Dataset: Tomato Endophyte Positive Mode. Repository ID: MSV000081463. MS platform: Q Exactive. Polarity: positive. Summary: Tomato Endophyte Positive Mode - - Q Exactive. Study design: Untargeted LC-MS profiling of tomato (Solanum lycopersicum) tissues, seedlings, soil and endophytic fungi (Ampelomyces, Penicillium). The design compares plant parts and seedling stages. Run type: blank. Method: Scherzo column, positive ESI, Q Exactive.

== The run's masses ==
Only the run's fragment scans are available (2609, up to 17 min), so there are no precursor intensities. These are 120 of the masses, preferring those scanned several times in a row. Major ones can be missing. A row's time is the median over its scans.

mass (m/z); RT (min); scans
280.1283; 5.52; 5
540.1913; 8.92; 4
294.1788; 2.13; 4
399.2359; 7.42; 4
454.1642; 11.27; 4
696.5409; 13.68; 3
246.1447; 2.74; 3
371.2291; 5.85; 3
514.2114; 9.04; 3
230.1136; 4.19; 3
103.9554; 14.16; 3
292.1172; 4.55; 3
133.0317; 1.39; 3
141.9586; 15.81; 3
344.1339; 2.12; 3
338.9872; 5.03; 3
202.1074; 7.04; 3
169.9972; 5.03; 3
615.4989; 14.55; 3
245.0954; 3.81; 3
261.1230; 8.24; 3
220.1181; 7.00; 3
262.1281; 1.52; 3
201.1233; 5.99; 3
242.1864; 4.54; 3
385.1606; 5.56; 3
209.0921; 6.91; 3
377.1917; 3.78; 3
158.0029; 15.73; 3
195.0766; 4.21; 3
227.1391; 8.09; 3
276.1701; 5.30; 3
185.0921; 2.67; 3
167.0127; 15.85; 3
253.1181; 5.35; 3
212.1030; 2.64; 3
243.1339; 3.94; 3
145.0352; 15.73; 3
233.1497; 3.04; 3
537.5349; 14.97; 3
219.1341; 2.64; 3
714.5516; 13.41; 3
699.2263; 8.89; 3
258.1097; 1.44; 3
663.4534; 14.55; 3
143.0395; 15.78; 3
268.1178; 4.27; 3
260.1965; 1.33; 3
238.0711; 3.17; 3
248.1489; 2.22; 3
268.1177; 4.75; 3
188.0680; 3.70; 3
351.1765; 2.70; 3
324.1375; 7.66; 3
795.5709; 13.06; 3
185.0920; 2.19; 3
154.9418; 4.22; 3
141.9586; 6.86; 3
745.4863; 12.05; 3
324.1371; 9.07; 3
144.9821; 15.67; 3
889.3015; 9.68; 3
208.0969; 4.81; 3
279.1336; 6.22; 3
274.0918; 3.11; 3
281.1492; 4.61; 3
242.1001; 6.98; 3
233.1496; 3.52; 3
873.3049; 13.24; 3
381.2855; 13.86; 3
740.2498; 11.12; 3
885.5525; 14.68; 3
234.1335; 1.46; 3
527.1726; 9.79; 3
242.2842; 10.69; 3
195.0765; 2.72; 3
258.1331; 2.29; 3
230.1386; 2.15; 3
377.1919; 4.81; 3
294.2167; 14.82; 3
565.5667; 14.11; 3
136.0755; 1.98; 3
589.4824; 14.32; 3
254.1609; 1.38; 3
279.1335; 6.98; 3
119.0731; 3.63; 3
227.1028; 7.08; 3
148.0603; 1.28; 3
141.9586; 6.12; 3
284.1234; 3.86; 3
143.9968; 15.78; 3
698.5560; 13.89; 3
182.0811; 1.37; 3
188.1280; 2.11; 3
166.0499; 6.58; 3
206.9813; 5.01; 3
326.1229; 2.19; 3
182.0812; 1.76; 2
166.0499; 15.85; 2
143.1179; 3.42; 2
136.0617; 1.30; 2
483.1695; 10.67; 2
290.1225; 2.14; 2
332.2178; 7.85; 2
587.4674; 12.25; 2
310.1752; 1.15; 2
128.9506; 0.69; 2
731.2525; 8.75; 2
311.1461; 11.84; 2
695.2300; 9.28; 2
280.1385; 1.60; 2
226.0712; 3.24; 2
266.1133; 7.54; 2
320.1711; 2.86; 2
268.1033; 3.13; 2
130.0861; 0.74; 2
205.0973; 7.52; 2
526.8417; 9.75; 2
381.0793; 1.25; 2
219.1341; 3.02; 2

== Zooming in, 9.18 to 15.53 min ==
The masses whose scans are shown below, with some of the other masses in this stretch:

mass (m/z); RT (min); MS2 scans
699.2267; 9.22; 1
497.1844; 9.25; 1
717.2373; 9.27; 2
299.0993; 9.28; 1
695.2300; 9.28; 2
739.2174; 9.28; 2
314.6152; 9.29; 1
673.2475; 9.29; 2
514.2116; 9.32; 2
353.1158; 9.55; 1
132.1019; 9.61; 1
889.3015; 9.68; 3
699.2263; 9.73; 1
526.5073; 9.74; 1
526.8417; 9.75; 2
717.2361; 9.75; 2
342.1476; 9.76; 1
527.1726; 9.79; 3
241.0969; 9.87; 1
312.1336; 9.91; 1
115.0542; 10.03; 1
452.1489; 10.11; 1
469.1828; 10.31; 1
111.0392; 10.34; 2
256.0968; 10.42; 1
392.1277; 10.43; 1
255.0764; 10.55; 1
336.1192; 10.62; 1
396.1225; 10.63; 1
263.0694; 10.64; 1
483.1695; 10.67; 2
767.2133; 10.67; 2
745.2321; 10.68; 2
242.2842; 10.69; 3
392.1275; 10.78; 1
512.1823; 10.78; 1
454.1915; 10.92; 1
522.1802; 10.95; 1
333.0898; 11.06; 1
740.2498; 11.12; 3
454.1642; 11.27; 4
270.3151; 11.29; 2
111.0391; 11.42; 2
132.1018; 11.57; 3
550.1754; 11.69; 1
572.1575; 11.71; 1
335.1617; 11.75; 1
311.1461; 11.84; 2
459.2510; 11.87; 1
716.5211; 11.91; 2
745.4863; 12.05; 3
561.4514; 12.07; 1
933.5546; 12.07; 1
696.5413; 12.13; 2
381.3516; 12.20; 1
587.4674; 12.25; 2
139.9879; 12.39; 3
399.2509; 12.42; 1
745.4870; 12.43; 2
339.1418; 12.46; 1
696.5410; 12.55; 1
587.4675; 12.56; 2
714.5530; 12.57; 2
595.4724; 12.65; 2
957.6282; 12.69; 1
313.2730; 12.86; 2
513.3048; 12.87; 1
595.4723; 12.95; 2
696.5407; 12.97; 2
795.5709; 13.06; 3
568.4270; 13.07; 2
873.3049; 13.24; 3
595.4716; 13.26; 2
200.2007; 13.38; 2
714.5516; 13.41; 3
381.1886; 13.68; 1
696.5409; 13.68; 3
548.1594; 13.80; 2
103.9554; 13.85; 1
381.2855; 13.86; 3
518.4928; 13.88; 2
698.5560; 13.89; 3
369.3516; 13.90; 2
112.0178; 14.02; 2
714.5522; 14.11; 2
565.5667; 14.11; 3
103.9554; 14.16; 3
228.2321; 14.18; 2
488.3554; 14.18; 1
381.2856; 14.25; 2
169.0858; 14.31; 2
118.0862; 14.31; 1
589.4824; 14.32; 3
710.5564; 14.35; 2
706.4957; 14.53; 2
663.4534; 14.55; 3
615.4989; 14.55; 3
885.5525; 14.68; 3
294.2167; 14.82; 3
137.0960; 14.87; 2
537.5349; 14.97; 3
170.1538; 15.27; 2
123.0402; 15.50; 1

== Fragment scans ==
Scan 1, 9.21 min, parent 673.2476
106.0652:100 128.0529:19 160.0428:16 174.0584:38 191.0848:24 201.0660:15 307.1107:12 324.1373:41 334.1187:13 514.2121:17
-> [M+H]+ of C31H40N6O7S2; a weak lead is CC1(C)SC(CNC(=O)C(NC(=O)C(NC(=O)C(N)c2ccccc2)C2NC(C(=O)O)C(C)(C)S2)c2ccccc2)NC1C(=O)O or something close to it.
Chance of each structure for C31H40N6O7S2 [M+H]+:
- CC1(C)SC(CNC(=O)C(NC(=O)C(NC(=O)C(N)c2ccccc2)C2NC(C(=O)O)C(C)(C)S2)c2ccccc2)NC1C(=O)O (41%)
- other (59%)
Peak formulas, by exact mass:
- 106.0652 = C7H8N+
- 128.0529 = C6H10NS+
- 160.0428 = C6H10NO2S+
- 174.0584 = C7H12NO2S+
- 514.2121 = C25H32N5O5S+

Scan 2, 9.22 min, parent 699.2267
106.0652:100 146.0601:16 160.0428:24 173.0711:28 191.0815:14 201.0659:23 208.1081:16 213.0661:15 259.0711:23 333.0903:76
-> [M+H]+ of C32H38N6O8S2; a weak lead is CC1(C)SC(C(NC(=O)C(N)c2ccccc2)C(=O)NC(C(=O)NC2C(=O)N3C2SC(C)(C)C3C(=O)O)c2ccccc2)NC1C(=O)O or something close to it.
Chance of each structure:
- CC1(C)SC(C(NC(=O)C(N)c2ccccc2)C(=O)NC(C(=O)NC2C(=O)N3C2SC(C)(C)C3C(=O)O)c2ccccc2)NC1C(=O)O as [M+H]+ (28%)
- Ampicillin, CC1(C)SC2C(NC(=O)C(N)c3ccccc3)C(=O)N2C1C(=O)O as [2M+H]+ (15%)
- other (57%)
Peak formulas, by exact mass:
- 106.0652 = C7H8N+
- 146.0601 = C9H8NO+
- 160.0428 = C6H10NO2S+
- 173.0711 = C10H9N2O+
- 191.0815 = C10H11N2O2+
- 208.1081 = C10H14N3O2+

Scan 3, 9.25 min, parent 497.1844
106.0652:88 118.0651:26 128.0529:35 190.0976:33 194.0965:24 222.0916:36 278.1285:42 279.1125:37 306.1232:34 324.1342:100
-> Ion formula probably C25H29N4O5S+.
Peak formulas, by exact mass:
- 106.0652 = C7H8N+
- 118.0651 = C8H8N+
- 128.0529 = C6H10NS+
- 190.0976 = C10H12N3O+
- 278.1285 = C17H16N3O+
- 306.1232 = C18H16N3O2+
- 324.1342 = C18H18N3O3+

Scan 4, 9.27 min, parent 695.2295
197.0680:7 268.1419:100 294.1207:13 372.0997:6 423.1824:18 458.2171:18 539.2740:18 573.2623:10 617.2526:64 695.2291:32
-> Elutes with scan 1, and together they fit one molecule, C31H40N6O7S2, as [M+H]+ there and [M+Na]+ here. [M+Na]+ of C31H40N6O7S2; a weak lead is CC1(C)SC(CNC(=O)C(NC(=O)C(NC(=O)C(N)c2ccccc2)C2NC(C(=O)O)C(C)(C)S2)c2ccccc2)NC1C(=O)O or something close to it. Class: Carboxylic acids and derivatives.
Chance of each structure for C31H40N6O7S2 [M+Na]+:
- CC1(C)SC(CNC(=O)C(NC(=O)C(NC(=O)C(N)c2ccccc2)C2NC(C(=O)O)C(C)(C)S2)c2ccccc2)NC1C(=O)O (29%)
- CN(C(=O)C(NC(=O)C(NC(=O)C(N)c1ccccc1)C1NC(C(=O)O)C(C)(C)S1)c1ccccc1)C1NC(C(=O)O)C(C)(C)S1 (7%)
- other (64%)
Peak formulas, by exact mass:
- 197.0680 = C10H10N2NaO+
- 268.1419 = C14H19N3NaO+
- 573.2623 = C29H38N6NaO3S+
- 617.2526 = C30H38N6NaO5S+ loss of CH2O2S
- 695.2291 = precursor

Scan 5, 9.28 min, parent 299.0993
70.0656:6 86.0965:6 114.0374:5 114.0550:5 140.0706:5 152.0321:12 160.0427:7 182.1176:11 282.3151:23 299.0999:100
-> Low-mass fragments fit 140.0706 C7H10NO2+, 114.0550 C5H8NO2+, 86.0965 C5H12N+, 70.0656 C4H8N+. Possible markers: 86.0965 (leucine or isoleucine immonium), 70.0656 (proline immonium). No formula scored well. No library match.

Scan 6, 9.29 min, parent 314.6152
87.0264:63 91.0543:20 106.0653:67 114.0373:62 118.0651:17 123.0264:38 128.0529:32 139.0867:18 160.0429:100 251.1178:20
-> Low-mass fragments fit 106.0653 C7H8N+, 91.0543 C7H7+. Possible markers: 91.0543 (benzyl or tropylium). No formula scored well. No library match.

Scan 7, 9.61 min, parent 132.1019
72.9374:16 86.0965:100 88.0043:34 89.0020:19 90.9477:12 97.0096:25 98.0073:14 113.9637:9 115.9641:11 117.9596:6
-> The ion is C6H14NO2+. A better scan would help confirm this. Much of the strong signal is not assigned to this ion.

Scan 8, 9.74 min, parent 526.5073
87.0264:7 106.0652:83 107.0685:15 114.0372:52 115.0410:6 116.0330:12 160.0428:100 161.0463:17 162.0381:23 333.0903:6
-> Low-mass fragments fit 106.0652 C7H8N+. No formula scored well. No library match.

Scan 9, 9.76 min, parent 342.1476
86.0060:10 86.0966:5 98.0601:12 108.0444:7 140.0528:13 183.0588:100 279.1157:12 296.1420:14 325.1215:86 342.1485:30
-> Likely formula C15H23N3O4S ([M+H]+, ion C15H24N3O4S+). Class: Carboxylic acids and derivatives.
Peak formulas, by exact mass:
- 86.0060 = C3H4NS+
- 86.0966 = C5H12N+
- 98.0601 = C5H8NO+
- 108.0444 = C6H6NO+
- 140.0528 = C7H10NS+
- 183.0588 = C8H11N2OS+
- 279.1157 = C14H19N2O2S+ loss of CH5NO2
- 296.1420 = C14H22N3O2S+ loss of CH2O2
- 325.1215 = C15H21N2O4S+ loss of NH3
- 342.1485 = precursor

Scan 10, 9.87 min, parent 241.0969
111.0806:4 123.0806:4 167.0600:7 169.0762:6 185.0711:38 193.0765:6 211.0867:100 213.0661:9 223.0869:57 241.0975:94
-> Likely formula C14H12N2O2 ([M+H]+, ion C14H13N2O2+).
Chance of each structure for C14H12N2O2 [M+H]+:
- 3-hydroxy-1-(9H-pyrido[3,4-b]indol-1-yl)propan-1-one, O=C(CCO)c1nccc2c1[nH]c1ccccc12 (in silico) (21%)
- other (79%)
Peak formulas, by exact mass:
- 167.0600 = C11H7N2+ loss of C3H6O2
- 169.0762 = C11H9N2+ loss of C3H4O2
- 185.0711 = C11H9N2O+ loss of C3H4O
- 193.0765 = C13H9N2+ loss of CH4O2
- 211.0867 = C13H11N2O+ loss of CH2O
- 213.0661 = C12H9N2O2+ loss of C2H4
- 223.0869 = C14H11N2O+ loss of H2O
- 241.0975 = precursor

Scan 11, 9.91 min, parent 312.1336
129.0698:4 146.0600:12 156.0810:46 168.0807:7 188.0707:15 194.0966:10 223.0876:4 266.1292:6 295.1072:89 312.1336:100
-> Likely formula C17H17N3O3 ([M+H]+, ion C17H18N3O3+).
Peak formulas, by exact mass:
- 129.0698 = C10H9+
- 146.0600 = C9H8NO+
- 156.0810 = C11H10N+
- 168.0807 = C12H10N+
- 188.0707 = C11H10NO2+
- 194.0966 = C14H12N+
- 223.0876 = C14H11N2O+ loss of C3H7NO2
- 266.1292 = C16H16N3O+ loss of CH2O2
- 295.1072 = C17H15N2O3+ loss of NH3
- 312.1336 = precursor

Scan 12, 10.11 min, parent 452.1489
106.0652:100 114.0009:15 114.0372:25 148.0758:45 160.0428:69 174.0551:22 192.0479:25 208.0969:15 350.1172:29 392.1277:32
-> Losses from the precursor: C2H4O2 to 392.1277. Formula candidates: C20H26N3O7S+, score 0.63. Top candidate: [M+H]+ of C20H25N3O7S. If C20H26N3O7S+: assigned product ions: 392.1277 C18H22N3O5S+, 350.1172 C16H20N3O4S+, 208.0969 C11H14NO3+, 192.0479 C10H10NOS+, 174.0551 C10H8NO2+, 160.0428 C6H10NO2S+, 148.0758 C9H10NO+, 114.0372 C5H8NS+, 114.0009 C4H4NOS+, 106.0652 C7H8N+. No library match.

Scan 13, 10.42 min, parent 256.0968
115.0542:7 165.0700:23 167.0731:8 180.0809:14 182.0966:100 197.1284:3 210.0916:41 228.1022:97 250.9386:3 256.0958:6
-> Likely formula C15H13NO3 ([M+H]+, ion C15H14NO3+).
Chance of each structure for C15H13NO3 [M+H]+:
- O=Cc1ccc2n1C(Cc1ccccc1)C(=O)OC2 (31%)
- other (69%)
Peak formulas, by exact mass:
- 115.0542 = C9H7+
- 165.0700 = C13H9+ loss of C2H5NO3
- 180.0809 = C13H10N+ loss of C2H4O3
- 182.0966 = C13H12N+ loss of C2H2O3
- 210.0916 = C14H12NO+ loss of CH2O2
- 228.1022 = C14H14NO2+ loss of CO
- 256.0958 = precursor

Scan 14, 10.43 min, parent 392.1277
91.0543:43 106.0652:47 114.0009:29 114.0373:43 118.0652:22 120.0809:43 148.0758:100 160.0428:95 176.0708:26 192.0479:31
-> The ion is C18H22N3O5S+. Class: Peptidomimetics.
Peak formulas, by exact mass:
- 91.0543 = C7H7+
- 106.0652 = C7H8N+
- 114.0009 = C4H4NOS+
- 114.0373 = C5H8NS+
- 118.0652 = C8H8N+
- 120.0809 = C8H10N+
- 148.0758 = C9H10NO+
- 160.0428 = C6H10NO2S+
- 176.0708 = C10H10NO2+
- 192.0479 = C10H10NOS+

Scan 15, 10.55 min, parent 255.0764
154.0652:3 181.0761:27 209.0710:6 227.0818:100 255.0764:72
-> Likely formula C14H10N2O3 ([M+H]+, ion C14H11N2O3+).
Chance of each structure for C14H10N2O3 [M+H]+:
- 9H-Pyrido(3,4-b)indole-3-carboxylic acid, 1-acetyl-, CC(=O)c1nc(C(=O)O)cc2c1[nH]c1ccccc12 (15%)
- O=C(O)c1cc2c([nH]c3ccccc32)c(C=CO)n1 (in silico) (5%)
- 5-methyl-4-oxo-1H-1,10-phenanthroline-2-carboxylic acid, Cc1cc2cccnc2c2[nH]c(C(=O)O)cc(=O)c12 (3%)
- other (77%)
Peak formulas, by exact mass:
- 181.0761 = C12H9N2+ loss of C2H2O3
- 209.0710 = C13H9N2O+ loss of CH2O2
- 227.0818 = C13H11N2O2+ loss of CO
- 255.0764 = precursor

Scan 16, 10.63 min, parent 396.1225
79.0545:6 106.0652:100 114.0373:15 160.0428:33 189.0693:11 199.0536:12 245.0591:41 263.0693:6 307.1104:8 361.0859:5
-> Likely formula C17H21N3O6S ([M+H]+, ion C17H22N3O6S+).
Chance of each structure for C17H21N3O6S [M+H]+:
- CC1(C)SC(C(NC(=O)C(N)c2ccccc2)C(=O)O)N(C=O)C1C(=O)O (20%)
- CC1(C)SC(C(NC(=O)C(NC=O)c2ccccc2)C(=O)O)NC1C(=O)O (in silico) (6%)
- other (74%)
Peak formulas, by exact mass:
- 79.0545 = C6H7+
- 106.0652 = C7H8N+
- 114.0373 = C5H8NS+
- 160.0428 = C6H10NO2S+
- 245.0591 = C9H13N2O4S+
- 263.0693 = C9H15N2O5S+
- 307.1104 = C15H19N2O3S+ loss of C2H3NO3
- 361.0859 = C17H17N2O5S+ loss of H2O + NH3

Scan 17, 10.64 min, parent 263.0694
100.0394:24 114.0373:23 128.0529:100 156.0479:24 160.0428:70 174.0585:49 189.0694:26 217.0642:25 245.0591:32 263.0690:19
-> Likely formula C9H14N2O5S ([M+H]+, ion C9H15N2O5S+). Class: Carboxylic acids and derivatives.
Chance of each structure for C9H14N2O5S [M+H]+:
- Penicilloic acid, CC1(C)SC(C(NC=O)C(=O)O)NC1C(=O)O (41%)
- other (59%)
Peak formulas, by exact mass:
- 100.0394 = C4H6NO2+
- 114.0373 = C5H8NS+
- 128.0529 = C6H10NS+
- 156.0479 = C7H10NOS+
- 160.0428 = C6H10NO2S+
- 174.0585 = C7H12NO2S+ loss of C2H3NO3
- 189.0694 = C7H13N2O2S+ loss of C2H2O3
- 217.0642 = C8H13N2O3S+ loss of CH2O2
- 245.0591 = C9H13N2O4S+ loss of H2O
- 263.0690 = precursor

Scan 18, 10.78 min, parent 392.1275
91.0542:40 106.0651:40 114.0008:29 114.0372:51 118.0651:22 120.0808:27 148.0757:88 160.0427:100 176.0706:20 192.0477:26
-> Level 3: related to the [M+H]+ ion of Ampicillin, CC1(C)SC2C(N=C(O)C(N)c3ccccc3)C(=O)N2C1C(=O)O, with +C2H2O (+42.0106 Da). Ion C18H22N3O5S+, neutral C18H21N3O5S. The formula is firmer than the structure.
Peak formulas, by exact mass:
- 91.0542 = C7H7+
- 106.0651 = C7H8N+
- 114.0008 = C4H4NOS+
- 114.0372 = C5H8NS+
- 118.0651 = C8H8N+
- 148.0757 = C9H10NO+
- 160.0427 = C6H10NO2S+
- 192.0477 = C10H10NOS+

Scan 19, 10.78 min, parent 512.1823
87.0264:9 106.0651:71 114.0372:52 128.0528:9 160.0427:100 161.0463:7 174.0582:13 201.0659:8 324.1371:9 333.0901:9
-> Low-mass fragments fit 106.0651 C7H8N+. No formula scored well. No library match.

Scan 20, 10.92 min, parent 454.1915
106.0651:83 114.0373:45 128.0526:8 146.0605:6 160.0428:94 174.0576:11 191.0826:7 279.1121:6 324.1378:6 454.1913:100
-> Low-mass fragments fit 106.0651 C7H8N+. No formula scored well. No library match.

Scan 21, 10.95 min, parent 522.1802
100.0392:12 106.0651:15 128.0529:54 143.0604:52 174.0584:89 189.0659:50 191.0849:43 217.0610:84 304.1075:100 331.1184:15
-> Likely formula C26H27N5O5S ([M+H]+, ion C26H28N5O5S+).
Peak formulas, by exact mass:
- 100.0392 = C4H6NO2+
- 106.0651 = C7H8N+
- 128.0529 = C6H10NS+
- 143.0604 = C9H7N2+
- 174.0584 = C7H12NO2S+
- 189.0659 = C10H9N2O2+
- 331.1184 = C19H15N4O2+

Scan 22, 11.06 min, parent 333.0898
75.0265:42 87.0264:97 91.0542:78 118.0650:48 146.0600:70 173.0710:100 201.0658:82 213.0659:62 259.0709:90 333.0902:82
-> Ion formula probably C16H17N2O4S+.
Peak formulas, by exact mass:
- 75.0265 = C3H7S+
- 87.0264 = C4H7S+
- 91.0542 = C7H7+
- 118.0650 = C8H8N+
- 146.0600 = C9H8NO+
- 173.0710 = C10H9N2O+
- 201.0658 = C11H9N2O2+
- 213.0659 = C12H9N2O2+
- 259.0709 = C13H11N2O4+ loss of C3H6S
- 333.0902 = precursor

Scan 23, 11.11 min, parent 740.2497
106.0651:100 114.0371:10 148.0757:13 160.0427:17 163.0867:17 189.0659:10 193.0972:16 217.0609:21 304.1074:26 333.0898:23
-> Low-mass fragments fit 106.0651 C7H8N+. No formula scored well. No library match.

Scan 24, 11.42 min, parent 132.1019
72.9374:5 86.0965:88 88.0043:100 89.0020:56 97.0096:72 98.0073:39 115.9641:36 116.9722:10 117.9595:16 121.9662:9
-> Likely formula C6H13NO2 ([M+H]+, ion C6H14NO2+). Much of the strong signal is not assigned to this ion.

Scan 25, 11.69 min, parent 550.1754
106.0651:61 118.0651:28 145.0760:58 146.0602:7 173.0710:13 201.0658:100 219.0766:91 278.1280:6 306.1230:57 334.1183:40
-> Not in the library, but it fragments like Apalcillin (CC1(C)SC2C(NC(=O)C(NC(=O)c3c[nH]c4cccnc4c3=O)c3ccccc3)C(=O)N2C1C(=O)O) offset by +28.0313 = +C2H4. Ion C27H28N5O6S+, neutral C27H27N5O6S. The scaffold is a hypothesis.
Peak formulas, by exact mass:
- 106.0651 = C7H8N+
- 145.0760 = C9H9N2+
- 173.0710 = C10H9N2O+
- 219.0766 = C11H11N2O3+

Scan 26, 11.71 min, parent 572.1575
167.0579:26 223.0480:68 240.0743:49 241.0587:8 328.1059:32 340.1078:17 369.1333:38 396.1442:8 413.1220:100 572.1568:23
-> Likely formula C27H27N5O6S ([M+Na]+, ion C27H27N5NaO6S+). Class: Peptidomimetics.
Peak formulas, by exact mass:
- 167.0579 = C9H8N2Na+
- 240.0743 = C11H11N3NaO2+
- 241.0587 = C11H10N2NaO3+
- 572.1568 = precursor

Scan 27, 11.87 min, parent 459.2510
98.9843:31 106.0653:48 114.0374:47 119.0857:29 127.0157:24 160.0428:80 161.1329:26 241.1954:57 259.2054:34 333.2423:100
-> Likely formula C23H39O7P ([M+H]+, ion C23H40O7P+).
Chance of each structure for C23H39O7P [M+H]+:
- CCC=CCC=CCC=CCC=CCCCCC(=O)OCC(O)COP(=O)(O)OCC (in silico) (15%)
- CCC=CCC=CCC=CCC=CCCCCC(=O)OC(CO)COP(=O)(O)OCC (in silico) (3%)
- other (82%)
Peak formulas, by exact mass:
- 98.9843 = H4O4P+
- 119.0857 = C9H11+
- 127.0157 = C2H8O4P+
- 161.1329 = C12H17+
- 241.1954 = C18H25+
- 259.2054 = C18H27O+
- 333.2423 = C21H33O3+

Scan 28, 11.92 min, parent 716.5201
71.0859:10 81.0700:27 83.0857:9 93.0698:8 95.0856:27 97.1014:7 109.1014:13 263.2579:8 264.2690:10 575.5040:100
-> PE 34:2, C39H74NO8P, [M+H]+; phosphatidylethanolamine by its class-specific fragments.
Peak formulas, by exact mass:
- 71.0859 = C5H11+
- 81.0700 = C6H9+
- 83.0857 = C6H11+
- 93.0698 = C7H9+
- 95.0856 = C7H11+
- 97.1014 = C7H13+
- 109.1014 = C8H13+
- 264.2690 = C18H34N+
- 575.5040 = C37H67O4+

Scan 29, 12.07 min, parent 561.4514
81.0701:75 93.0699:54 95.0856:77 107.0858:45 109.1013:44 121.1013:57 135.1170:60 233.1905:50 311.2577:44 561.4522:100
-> Ion formula probably C35H61O5+.
Peak formulas, by exact mass:
- 81.0701 = C6H9+
- 93.0699 = C7H9+
- 95.0856 = C7H11+
- 107.0858 = C8H11+
- 109.1013 = C8H13+
- 121.1013 = C9H13+
- 135.1170 = C10H15+
- 233.1905 = C16H25O+
- 311.2577 = C19H35O3+
- 561.4522 = precursor

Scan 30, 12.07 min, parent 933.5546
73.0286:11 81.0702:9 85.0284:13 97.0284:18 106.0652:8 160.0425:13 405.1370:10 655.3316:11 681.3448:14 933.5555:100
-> Low-mass fragments fit 106.0652 C7H8N+, 97.0284 C5H5O2+, 85.0284 C4H5O2+, 81.0702 C6H9+, 73.0286 C3H5O2+. No formula scored well. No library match.

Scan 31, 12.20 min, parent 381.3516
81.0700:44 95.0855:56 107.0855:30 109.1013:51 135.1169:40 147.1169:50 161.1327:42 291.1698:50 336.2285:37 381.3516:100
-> Low-mass fragments fit 161.1327 C12H17+, 147.1169 C11H15+, 135.1169 C10H15+, 109.1013 C8H13+, 107.0855 C8H11+, 95.0855 C7H11+, 81.0700 C6H9+. No formula scored well. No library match.

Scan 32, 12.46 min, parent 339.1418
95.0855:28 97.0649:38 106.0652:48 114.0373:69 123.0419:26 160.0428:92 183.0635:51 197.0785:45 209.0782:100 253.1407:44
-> Losses from the precursor: C3H2O3 to 253.1407. Low-mass fragments fit 106.0652 C7H8N+, 97.0649 C6H9O+, 95.0855 C7H11+. No formula scored well. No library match.

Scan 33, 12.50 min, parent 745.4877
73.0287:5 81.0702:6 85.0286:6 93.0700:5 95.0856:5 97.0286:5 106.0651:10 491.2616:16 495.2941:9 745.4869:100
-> Low-mass fragments fit 106.0651 C7H8N+, 97.0286 C5H5O2+, 95.0856 C7H11+, 93.0700 C7H9+, 85.0286 C4H5O2+, 81.0702 C6H9+, 73.0287 C3H5O2+. No formula scored well. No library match.

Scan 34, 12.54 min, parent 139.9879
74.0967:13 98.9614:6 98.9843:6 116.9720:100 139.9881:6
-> Likely inorganic or metal-containing ion.

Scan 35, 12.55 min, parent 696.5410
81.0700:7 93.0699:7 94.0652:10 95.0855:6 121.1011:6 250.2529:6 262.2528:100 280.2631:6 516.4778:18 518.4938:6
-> Tentatively the lipid HexCer 34:3;O2 (C40H73NO8, [M+H]+).
Peak formulas, by exact mass:
- 81.0700 = C6H9+
- 93.0699 = C7H9+
- 94.0652 = C6H8N+
- 95.0855 = C7H11+
- 121.1011 = C9H13+
- 250.2529 = C17H32N+
- 262.2528 = C18H32N+
- 280.2631 = C18H34NO+
- 516.4778 = C34H62NO2+
- 518.4938 = C34H64NO2+

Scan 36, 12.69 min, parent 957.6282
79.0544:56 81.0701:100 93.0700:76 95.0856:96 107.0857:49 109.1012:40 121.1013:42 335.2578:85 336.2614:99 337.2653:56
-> Low-mass fragments fit 121.1013 C9H13+, 109.1012 C8H13+, 107.0857 C8H11+, 95.0856 C7H11+, 93.0700 C7H9+, 81.0701 C6H9+, 79.0544 C6H7+. No formula scored well. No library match.

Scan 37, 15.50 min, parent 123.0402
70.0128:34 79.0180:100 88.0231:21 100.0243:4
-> Likely magnesium adduct ion: MgC4H7N2O+.

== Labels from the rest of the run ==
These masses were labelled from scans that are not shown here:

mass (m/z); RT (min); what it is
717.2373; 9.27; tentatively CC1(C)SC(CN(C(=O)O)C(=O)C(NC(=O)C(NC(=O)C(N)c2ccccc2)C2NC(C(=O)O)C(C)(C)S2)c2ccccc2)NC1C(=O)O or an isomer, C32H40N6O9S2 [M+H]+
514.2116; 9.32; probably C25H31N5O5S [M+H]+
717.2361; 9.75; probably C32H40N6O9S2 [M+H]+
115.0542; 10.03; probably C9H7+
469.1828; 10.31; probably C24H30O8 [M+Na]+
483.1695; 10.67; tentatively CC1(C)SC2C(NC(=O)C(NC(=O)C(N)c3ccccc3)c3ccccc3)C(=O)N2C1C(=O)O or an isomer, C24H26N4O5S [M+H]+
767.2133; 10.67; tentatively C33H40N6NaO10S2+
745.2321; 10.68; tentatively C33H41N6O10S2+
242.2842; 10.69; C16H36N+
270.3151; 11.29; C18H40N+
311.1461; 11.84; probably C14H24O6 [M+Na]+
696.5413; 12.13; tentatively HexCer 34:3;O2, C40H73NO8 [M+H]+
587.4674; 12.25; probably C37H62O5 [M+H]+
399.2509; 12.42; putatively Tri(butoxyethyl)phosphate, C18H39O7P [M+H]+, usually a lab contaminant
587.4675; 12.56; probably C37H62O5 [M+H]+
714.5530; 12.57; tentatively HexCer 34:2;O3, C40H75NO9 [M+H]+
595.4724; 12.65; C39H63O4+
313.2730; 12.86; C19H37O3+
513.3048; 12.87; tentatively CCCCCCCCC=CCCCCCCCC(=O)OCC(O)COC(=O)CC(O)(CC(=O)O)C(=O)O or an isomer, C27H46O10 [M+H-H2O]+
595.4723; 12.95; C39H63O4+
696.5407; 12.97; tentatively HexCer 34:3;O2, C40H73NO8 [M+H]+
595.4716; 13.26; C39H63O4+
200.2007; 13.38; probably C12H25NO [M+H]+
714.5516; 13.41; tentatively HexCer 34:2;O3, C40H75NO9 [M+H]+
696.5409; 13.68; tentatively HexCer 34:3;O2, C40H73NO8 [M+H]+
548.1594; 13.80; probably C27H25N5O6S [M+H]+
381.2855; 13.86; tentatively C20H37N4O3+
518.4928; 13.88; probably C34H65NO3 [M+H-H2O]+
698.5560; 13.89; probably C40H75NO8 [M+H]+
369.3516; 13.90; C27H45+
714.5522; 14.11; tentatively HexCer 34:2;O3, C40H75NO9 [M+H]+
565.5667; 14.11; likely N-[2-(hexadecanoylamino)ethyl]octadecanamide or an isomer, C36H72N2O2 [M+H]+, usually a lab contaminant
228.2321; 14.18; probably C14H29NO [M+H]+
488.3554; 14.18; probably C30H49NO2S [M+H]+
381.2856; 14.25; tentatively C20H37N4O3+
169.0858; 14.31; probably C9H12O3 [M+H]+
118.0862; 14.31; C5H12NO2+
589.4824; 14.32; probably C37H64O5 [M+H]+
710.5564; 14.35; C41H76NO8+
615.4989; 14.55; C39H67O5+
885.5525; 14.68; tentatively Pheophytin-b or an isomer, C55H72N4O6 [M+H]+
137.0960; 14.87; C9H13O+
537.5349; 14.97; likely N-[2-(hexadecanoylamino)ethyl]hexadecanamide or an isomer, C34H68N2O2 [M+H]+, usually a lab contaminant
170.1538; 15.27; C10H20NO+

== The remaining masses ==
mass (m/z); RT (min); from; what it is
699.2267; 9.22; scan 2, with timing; tentatively CC1(C)SC(C(NC(=O)C(N)c2ccccc2)C(=O)NC(C(=O)NC2C(=O)N3C2SC(C)(C)C3C(=O)O)c2ccccc2)NC1C(=O)O or an isomer, C32H38N6O8S2 [M+H]+, though it may just be [M+H-H2O]+ of the molecule that gives 717.2373 (C32H40N6O9S2)
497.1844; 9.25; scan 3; tentatively C25H29N4O5S+
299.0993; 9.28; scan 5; no label
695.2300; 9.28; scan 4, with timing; probably [M+Na]+ of the molecule that gives 673.2475 (C31H40N6O7S2)
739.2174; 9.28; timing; probably [M+Na]+ of the molecule that gives 717.2373 (C32H40N6O9S2)
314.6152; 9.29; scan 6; no label
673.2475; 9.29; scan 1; tentatively CC1(C)SC(CNC(=O)C(NC(=O)C(NC(=O)C(N)c2ccccc2)C2NC(C(=O)O)C(C)(C)S2)c2ccccc2)NC1C(=O)O or an isomer, C31H40N6O7S2 [M+H]+
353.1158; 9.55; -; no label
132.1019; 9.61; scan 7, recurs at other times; probably C6H14NO2+ (the spectrum may be mixed) (perhaps background, or a peak's tail)
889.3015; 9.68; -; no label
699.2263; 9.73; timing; probably [M+H-H2O]+ of the molecule that gives 717.2361 (C32H40N6O9S2)
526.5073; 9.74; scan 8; no label
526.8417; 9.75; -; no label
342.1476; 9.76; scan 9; probably C15H23N3O4S [M+H]+
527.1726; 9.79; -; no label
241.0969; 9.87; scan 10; probably C14H12N2O2 [M+H]+
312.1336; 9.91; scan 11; probably C17H17N3O3 [M+H]+
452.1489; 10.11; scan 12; no label
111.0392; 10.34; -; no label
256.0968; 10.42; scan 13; probably C15H13NO3 [M+H]+
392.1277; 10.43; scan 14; C18H22N3O5S+
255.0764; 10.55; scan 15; probably C14H10N2O3 [M+H]+
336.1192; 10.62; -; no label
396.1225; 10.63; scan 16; probably C17H21N3O6S [M+H]+
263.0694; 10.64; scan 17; probably C9H14N2O5S [M+H]+
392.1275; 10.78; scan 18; probably C18H21N3O5S [M+H]+
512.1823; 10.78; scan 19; no label
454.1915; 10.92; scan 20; no label
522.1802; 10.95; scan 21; probably C26H27N5O5S [M+H]+
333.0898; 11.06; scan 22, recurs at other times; tentatively C16H17N2O4S+ (perhaps background, or a peak's tail)
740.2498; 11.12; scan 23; no label
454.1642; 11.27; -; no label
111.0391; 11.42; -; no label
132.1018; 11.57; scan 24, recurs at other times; probably C6H13NO2 [M+H]+ (the spectrum may be mixed) (perhaps background, or a peak's tail)
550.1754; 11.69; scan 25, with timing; probably [M+H]+ of the molecule that gives 572.1575 (C27H27N5O6S)
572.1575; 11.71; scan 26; probably C27H27N5O6S [M+Na]+
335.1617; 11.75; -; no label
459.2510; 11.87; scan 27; probably C23H39O7P [M+H]+
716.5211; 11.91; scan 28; PE 34:2, C39H74NO8P [M+H]+
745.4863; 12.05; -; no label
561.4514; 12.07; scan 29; tentatively C35H61O5+
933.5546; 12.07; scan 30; no label
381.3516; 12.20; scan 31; no label
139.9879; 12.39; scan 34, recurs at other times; probably an inorganic or metal-containing ion (perhaps background, or a peak's tail)
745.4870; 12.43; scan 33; no label
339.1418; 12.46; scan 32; no label
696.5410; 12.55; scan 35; tentatively HexCer 34:3;O2, C40H73NO8 [M+H]+
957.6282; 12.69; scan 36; no label
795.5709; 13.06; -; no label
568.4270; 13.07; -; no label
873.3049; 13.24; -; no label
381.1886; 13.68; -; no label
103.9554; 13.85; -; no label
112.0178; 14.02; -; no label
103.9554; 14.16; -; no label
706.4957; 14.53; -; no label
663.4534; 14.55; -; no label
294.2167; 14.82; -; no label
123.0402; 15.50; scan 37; probably a magnesium adduct ion

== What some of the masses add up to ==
- At 9.27 min, 2 masses probably come from one molecule, tentatively CC1(C)SC(CN(C(=O)O)C(=O)C(NC(=O)C(NC(=O)C(N)c2ccccc2)C2NC(C(=O)O)C(C)(C)S2)c2ccccc2)NC1C(=O)O or an isomer (C32H40N6O9S2): 717.2373 [M+H]+ and 739.2174 [M+Na]+.
- At 9.29 min, 2 masses probably come from one molecule, tentatively CC1(C)SC(CNC(=O)C(NC(=O)C(NC(=O)C(N)c2ccccc2)C2NC(C(=O)O)C(C)(C)S2)c2ccccc2)NC1C(=O)O or an isomer (C31H40N6O7S2): 673.2475 [M+H]+ and 695.2300 [M+Na]+.
- At 9.75 min, 2 masses probably come from one molecule, C32H40N6O9S2: 717.2361 [M+H]+ and 699.2263 [M+H-H2O]+.
- At 11.71 min, 2 masses probably come from one molecule, C27H27N5O6S: 572.1575 [M+Na]+ and 550.1754 [M+H]+.